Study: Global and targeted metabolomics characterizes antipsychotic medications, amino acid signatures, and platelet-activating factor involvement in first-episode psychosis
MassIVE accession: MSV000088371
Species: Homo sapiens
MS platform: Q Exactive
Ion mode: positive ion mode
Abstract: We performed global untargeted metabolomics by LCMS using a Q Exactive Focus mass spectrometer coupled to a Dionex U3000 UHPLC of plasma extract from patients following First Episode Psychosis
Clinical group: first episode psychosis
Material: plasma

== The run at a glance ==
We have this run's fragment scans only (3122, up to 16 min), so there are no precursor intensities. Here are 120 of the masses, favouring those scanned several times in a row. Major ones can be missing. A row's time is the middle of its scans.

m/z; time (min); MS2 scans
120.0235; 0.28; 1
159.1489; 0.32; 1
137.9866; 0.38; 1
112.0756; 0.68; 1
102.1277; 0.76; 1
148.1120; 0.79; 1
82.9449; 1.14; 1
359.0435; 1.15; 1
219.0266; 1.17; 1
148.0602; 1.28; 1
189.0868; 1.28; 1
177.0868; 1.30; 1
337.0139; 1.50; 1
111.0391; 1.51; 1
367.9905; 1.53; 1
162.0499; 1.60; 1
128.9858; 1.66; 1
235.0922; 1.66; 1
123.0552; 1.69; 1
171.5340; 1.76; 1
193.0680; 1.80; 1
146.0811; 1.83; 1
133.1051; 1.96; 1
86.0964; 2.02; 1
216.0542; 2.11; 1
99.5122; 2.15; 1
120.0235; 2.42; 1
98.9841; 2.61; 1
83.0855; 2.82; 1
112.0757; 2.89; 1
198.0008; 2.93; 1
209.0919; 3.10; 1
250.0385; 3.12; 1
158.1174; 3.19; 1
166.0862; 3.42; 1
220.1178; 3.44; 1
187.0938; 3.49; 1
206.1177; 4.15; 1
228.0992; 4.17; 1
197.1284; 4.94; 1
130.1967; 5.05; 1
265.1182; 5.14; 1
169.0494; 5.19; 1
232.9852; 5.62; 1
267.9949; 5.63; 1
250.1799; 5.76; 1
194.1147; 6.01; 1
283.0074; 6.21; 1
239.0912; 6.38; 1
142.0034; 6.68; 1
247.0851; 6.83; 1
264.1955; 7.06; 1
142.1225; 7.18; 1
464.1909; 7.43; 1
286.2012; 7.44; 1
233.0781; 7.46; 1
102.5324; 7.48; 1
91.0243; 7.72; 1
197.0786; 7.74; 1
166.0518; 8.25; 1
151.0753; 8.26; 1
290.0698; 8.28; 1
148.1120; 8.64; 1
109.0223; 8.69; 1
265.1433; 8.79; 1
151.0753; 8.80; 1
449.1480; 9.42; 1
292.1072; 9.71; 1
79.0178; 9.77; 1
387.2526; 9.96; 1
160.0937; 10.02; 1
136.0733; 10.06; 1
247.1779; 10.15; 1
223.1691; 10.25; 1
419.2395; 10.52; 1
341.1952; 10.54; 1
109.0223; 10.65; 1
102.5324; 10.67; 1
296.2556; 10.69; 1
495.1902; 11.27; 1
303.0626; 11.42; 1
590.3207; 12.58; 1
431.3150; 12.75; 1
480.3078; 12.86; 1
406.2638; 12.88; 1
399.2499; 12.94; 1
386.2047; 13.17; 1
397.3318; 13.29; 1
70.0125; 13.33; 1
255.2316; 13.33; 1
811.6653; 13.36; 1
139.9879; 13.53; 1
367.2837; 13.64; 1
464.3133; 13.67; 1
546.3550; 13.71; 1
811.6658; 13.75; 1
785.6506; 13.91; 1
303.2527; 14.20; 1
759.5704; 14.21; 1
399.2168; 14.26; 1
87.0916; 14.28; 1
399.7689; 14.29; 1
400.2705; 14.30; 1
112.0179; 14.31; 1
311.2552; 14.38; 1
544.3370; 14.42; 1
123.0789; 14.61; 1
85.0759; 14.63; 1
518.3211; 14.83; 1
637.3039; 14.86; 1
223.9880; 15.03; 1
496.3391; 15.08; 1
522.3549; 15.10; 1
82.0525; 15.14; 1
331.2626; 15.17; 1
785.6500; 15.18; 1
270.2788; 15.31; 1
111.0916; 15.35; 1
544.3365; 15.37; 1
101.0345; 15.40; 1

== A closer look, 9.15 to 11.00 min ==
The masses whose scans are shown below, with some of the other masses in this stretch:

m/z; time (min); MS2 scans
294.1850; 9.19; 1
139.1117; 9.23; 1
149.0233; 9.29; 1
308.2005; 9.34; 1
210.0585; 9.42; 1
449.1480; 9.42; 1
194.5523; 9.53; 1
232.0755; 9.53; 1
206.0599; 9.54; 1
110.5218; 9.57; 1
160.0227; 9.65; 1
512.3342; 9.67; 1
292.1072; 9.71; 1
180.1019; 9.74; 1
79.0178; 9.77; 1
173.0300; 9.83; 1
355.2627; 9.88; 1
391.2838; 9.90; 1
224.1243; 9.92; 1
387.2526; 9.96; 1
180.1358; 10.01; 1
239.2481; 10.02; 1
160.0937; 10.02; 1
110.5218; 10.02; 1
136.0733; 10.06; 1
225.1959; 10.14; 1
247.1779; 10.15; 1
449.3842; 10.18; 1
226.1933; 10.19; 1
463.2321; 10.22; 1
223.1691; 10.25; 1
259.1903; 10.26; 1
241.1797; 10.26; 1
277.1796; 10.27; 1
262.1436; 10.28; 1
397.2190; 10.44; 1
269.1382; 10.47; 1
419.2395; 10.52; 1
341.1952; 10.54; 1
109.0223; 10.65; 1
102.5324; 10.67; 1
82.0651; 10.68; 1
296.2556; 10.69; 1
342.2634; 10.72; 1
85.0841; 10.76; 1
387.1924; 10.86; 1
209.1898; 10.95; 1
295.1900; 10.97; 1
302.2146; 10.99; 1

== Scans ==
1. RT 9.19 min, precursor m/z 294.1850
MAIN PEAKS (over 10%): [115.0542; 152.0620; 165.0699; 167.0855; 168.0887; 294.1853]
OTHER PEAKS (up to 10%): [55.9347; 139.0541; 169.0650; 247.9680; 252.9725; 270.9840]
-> Composition C20H24NO+; not identified further. Estimated probability 0.99.

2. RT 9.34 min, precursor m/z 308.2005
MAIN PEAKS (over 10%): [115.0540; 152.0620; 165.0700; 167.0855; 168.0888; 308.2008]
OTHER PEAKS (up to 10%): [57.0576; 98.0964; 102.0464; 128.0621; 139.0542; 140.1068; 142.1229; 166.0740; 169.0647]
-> [M+H]+, C21H25NO, CN1C2CCC1CC(OC(c1ccccc1)c1ccccc1)C2, benztropine [level 2]

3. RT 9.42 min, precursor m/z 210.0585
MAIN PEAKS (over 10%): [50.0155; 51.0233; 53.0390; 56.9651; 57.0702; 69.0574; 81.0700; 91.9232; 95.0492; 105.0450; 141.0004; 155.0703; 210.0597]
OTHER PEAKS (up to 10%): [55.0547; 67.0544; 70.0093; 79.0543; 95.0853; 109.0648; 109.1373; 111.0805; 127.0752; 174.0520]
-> Ion formula probably C10H12NO2S+. This ion alone may not settle the call. Estimated probability 0.89.

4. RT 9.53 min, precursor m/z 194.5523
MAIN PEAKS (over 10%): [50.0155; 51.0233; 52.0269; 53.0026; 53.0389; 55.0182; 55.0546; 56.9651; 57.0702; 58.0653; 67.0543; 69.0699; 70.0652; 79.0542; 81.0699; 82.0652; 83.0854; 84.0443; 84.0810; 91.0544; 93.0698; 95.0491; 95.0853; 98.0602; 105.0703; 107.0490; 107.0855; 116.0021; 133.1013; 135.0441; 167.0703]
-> Formula: undetermined. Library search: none.

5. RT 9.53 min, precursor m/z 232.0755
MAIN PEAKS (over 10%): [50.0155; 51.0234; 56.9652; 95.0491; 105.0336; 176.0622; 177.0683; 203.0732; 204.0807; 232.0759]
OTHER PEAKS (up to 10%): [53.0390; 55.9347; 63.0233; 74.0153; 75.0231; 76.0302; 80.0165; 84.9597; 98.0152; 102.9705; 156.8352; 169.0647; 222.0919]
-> Losses from the precursor: CO to 204.0807. Ion formula probably C16H10NO+. Estimated probability 0.80.
Ranked candidates for C16H11NO2 [M+H-H2O]+: 2-Cyano-3,3-diphenylacrylic acid, N#CC(C(=O)O)=C(c1ccccc1)c1ccccc1 0.10; Benzoxiquine, O=C(Oc1cccc2cccnc12)c1ccccc1 0.09; none of these 0.81

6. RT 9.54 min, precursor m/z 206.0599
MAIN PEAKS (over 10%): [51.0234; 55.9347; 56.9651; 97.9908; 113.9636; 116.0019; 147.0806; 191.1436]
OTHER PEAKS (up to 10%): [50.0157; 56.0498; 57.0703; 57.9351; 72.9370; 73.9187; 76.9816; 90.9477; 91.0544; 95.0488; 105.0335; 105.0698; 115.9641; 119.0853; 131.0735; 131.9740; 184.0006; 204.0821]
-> By mass alone: 57.0703 C4H9+, 56.0498 C3H6N+, 51.0234 C4H3+. Formula: undetermined. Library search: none.

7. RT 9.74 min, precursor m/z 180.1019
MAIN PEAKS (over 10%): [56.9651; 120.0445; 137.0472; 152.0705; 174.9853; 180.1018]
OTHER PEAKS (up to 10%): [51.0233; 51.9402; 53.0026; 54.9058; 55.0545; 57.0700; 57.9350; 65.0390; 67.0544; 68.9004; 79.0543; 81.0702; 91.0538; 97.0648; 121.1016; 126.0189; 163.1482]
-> Ion C10H14NO2+, likely [M+H]+ of C10H13NO2; structure open. Estimated probability 0.97.

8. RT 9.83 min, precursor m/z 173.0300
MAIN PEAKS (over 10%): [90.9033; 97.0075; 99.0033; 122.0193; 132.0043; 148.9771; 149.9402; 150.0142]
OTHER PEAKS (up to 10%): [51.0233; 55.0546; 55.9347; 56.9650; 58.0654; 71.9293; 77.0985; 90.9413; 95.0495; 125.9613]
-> Formula: undetermined. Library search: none.

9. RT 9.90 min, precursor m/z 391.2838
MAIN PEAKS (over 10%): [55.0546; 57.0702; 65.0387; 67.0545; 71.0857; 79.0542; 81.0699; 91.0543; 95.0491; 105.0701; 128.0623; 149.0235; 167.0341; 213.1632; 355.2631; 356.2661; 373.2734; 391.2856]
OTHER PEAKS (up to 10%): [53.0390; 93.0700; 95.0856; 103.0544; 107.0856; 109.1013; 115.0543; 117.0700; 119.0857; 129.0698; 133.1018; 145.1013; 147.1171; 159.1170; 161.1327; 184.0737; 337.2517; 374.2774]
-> Composition C24H39O4+; not identified further. Estimated probability 1.00. Likely class: Steroids and steroid derivatives.

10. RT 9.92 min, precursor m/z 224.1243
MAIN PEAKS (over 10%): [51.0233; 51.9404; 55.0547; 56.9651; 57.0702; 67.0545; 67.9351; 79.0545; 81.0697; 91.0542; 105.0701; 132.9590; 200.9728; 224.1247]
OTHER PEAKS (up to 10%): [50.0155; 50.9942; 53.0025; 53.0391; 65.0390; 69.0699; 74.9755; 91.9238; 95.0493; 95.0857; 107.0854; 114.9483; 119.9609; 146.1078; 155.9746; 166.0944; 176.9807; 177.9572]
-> By mass alone: 81.0697 C6H9+, 69.0699 C5H9+, 67.0545 C5H7+, 57.0702 C4H9+, 55.0547 C4H7+. Formula: undetermined. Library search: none.

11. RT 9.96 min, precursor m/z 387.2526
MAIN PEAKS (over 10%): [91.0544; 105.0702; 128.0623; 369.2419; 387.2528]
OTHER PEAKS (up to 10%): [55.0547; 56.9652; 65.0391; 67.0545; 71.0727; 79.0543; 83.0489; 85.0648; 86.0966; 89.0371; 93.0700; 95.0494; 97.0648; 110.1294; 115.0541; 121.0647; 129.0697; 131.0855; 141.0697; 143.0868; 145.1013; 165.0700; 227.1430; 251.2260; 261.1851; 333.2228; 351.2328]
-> The ion is best explained as C24H35O4+.

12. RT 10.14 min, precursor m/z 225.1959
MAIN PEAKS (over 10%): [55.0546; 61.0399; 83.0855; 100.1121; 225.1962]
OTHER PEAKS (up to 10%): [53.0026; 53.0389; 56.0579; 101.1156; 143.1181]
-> Putatively Dicyclohexylurea (C13H24N2O, [M+H]+): C1CCCC(NC(=O)NC2CCCCC2)C1. Compound class: Organic acids and derivatives > Organic carbonic acids and derivatives.

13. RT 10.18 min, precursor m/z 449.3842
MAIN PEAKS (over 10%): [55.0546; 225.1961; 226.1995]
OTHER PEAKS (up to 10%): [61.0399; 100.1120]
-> Elutes with scan 12, and the two masses fit one molecule, C13H24N2O, as [M+H]+ there and [2M+H]+ here. That would make the ion C26H49N4O2+.

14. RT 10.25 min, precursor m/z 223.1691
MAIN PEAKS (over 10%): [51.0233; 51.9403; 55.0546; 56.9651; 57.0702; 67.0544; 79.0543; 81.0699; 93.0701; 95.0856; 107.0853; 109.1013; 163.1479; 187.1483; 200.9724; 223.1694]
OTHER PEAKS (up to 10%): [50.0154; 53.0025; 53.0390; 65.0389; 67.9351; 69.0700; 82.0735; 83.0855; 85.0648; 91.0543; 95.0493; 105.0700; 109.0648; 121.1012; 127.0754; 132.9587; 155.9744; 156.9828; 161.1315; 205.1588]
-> Composition C14H23O2+; not identified further. Estimated probability 1.00.

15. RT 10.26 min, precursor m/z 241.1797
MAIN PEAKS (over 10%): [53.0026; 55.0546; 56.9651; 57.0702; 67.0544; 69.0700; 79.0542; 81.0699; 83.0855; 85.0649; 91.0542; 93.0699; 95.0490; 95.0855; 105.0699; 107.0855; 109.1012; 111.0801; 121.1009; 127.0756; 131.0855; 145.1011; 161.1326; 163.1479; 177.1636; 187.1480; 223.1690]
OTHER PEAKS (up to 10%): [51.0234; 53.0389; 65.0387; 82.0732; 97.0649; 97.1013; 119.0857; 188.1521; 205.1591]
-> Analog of FA 18:2;O; mass difference -56.0626, -C4H8. So [M+H]+ of C14H24O3. The scaffold is a hypothesis.

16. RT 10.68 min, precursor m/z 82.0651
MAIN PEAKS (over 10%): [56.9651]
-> Ion formula probably C5H8N+. May be an in-source fragment. Some main peaks are unassigned, so the spectrum may be mixed.

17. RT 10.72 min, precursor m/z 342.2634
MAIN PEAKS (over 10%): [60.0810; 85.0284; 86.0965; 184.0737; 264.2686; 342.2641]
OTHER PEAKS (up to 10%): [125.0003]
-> Ion formula probably C19H36NO4+. Estimated probability 0.75.

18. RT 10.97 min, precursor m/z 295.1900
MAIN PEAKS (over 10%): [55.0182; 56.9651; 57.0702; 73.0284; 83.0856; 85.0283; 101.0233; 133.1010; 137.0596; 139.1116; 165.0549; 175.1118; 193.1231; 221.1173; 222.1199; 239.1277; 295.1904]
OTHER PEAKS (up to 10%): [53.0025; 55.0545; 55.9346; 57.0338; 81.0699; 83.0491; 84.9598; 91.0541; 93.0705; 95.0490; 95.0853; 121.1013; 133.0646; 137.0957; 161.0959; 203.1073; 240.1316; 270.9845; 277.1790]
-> Ion C17H27O4+, likely [M+H]+ of C17H26O4; structure open. Estimated probability 0.83.

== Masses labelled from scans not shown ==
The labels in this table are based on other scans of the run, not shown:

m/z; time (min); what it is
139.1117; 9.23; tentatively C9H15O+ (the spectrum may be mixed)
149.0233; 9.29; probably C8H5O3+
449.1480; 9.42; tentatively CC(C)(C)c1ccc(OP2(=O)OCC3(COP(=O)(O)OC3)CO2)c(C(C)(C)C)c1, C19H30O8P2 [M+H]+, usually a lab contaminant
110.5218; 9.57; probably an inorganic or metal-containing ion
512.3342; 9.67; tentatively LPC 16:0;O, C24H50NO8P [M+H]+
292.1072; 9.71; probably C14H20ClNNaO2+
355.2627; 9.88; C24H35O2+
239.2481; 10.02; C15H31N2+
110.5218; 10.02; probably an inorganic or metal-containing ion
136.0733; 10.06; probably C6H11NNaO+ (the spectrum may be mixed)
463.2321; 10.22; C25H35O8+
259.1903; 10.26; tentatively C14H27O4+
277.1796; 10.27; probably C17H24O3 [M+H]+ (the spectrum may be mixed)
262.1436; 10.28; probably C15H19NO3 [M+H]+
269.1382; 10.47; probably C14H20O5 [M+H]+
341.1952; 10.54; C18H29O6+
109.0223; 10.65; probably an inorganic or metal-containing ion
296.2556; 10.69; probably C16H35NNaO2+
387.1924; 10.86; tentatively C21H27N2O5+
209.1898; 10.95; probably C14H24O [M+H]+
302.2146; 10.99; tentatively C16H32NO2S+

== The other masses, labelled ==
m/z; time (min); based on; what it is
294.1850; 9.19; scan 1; C20H24NO+
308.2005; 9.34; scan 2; putatively benztropine, C21H25NO [M+H]+
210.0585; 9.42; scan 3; tentatively C10H12NO2S+
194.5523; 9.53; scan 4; no label
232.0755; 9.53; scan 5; tentatively C16H10NO+
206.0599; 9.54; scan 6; no label
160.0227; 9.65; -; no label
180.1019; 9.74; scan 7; probably C10H13NO2 [M+H]+
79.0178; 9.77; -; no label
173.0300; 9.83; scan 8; no label
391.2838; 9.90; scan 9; C24H39O4+
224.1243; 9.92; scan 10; no label
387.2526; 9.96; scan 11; C24H35O4+
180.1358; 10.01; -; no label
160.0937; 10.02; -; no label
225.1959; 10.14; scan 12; putatively Dicyclohexylurea, C13H24N2O [M+H]+, usually a lab contaminant
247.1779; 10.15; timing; probably [M+Na]+ of the molecule that gives 225.1959 (putatively Dicyclohexylurea), usually a lab contaminant
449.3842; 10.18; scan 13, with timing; probably [2M+H]+ of the molecule that gives 225.1959 (putatively Dicyclohexylurea), usually a lab contaminant
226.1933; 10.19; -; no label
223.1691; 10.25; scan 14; C14H23O2+
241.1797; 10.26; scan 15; probably C14H24O3 [M+H]+
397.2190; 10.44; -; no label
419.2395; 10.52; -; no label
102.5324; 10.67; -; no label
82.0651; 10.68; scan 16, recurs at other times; tentatively C5H8N+ (the spectrum may be mixed) (perhaps background, or a peak's tail)
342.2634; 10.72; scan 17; tentatively C19H36NO4+
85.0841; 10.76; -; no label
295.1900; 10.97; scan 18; probably C17H26O4 [M+H]+

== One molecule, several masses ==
- At 10.14 min, 3 masses probably come from one molecule, putatively Dicyclohexylurea (C13H24N2O), usually a lab contaminant: 225.1959 [M+H]+, 247.1779 [M+Na]+ and 449.3842 [2M+H]+.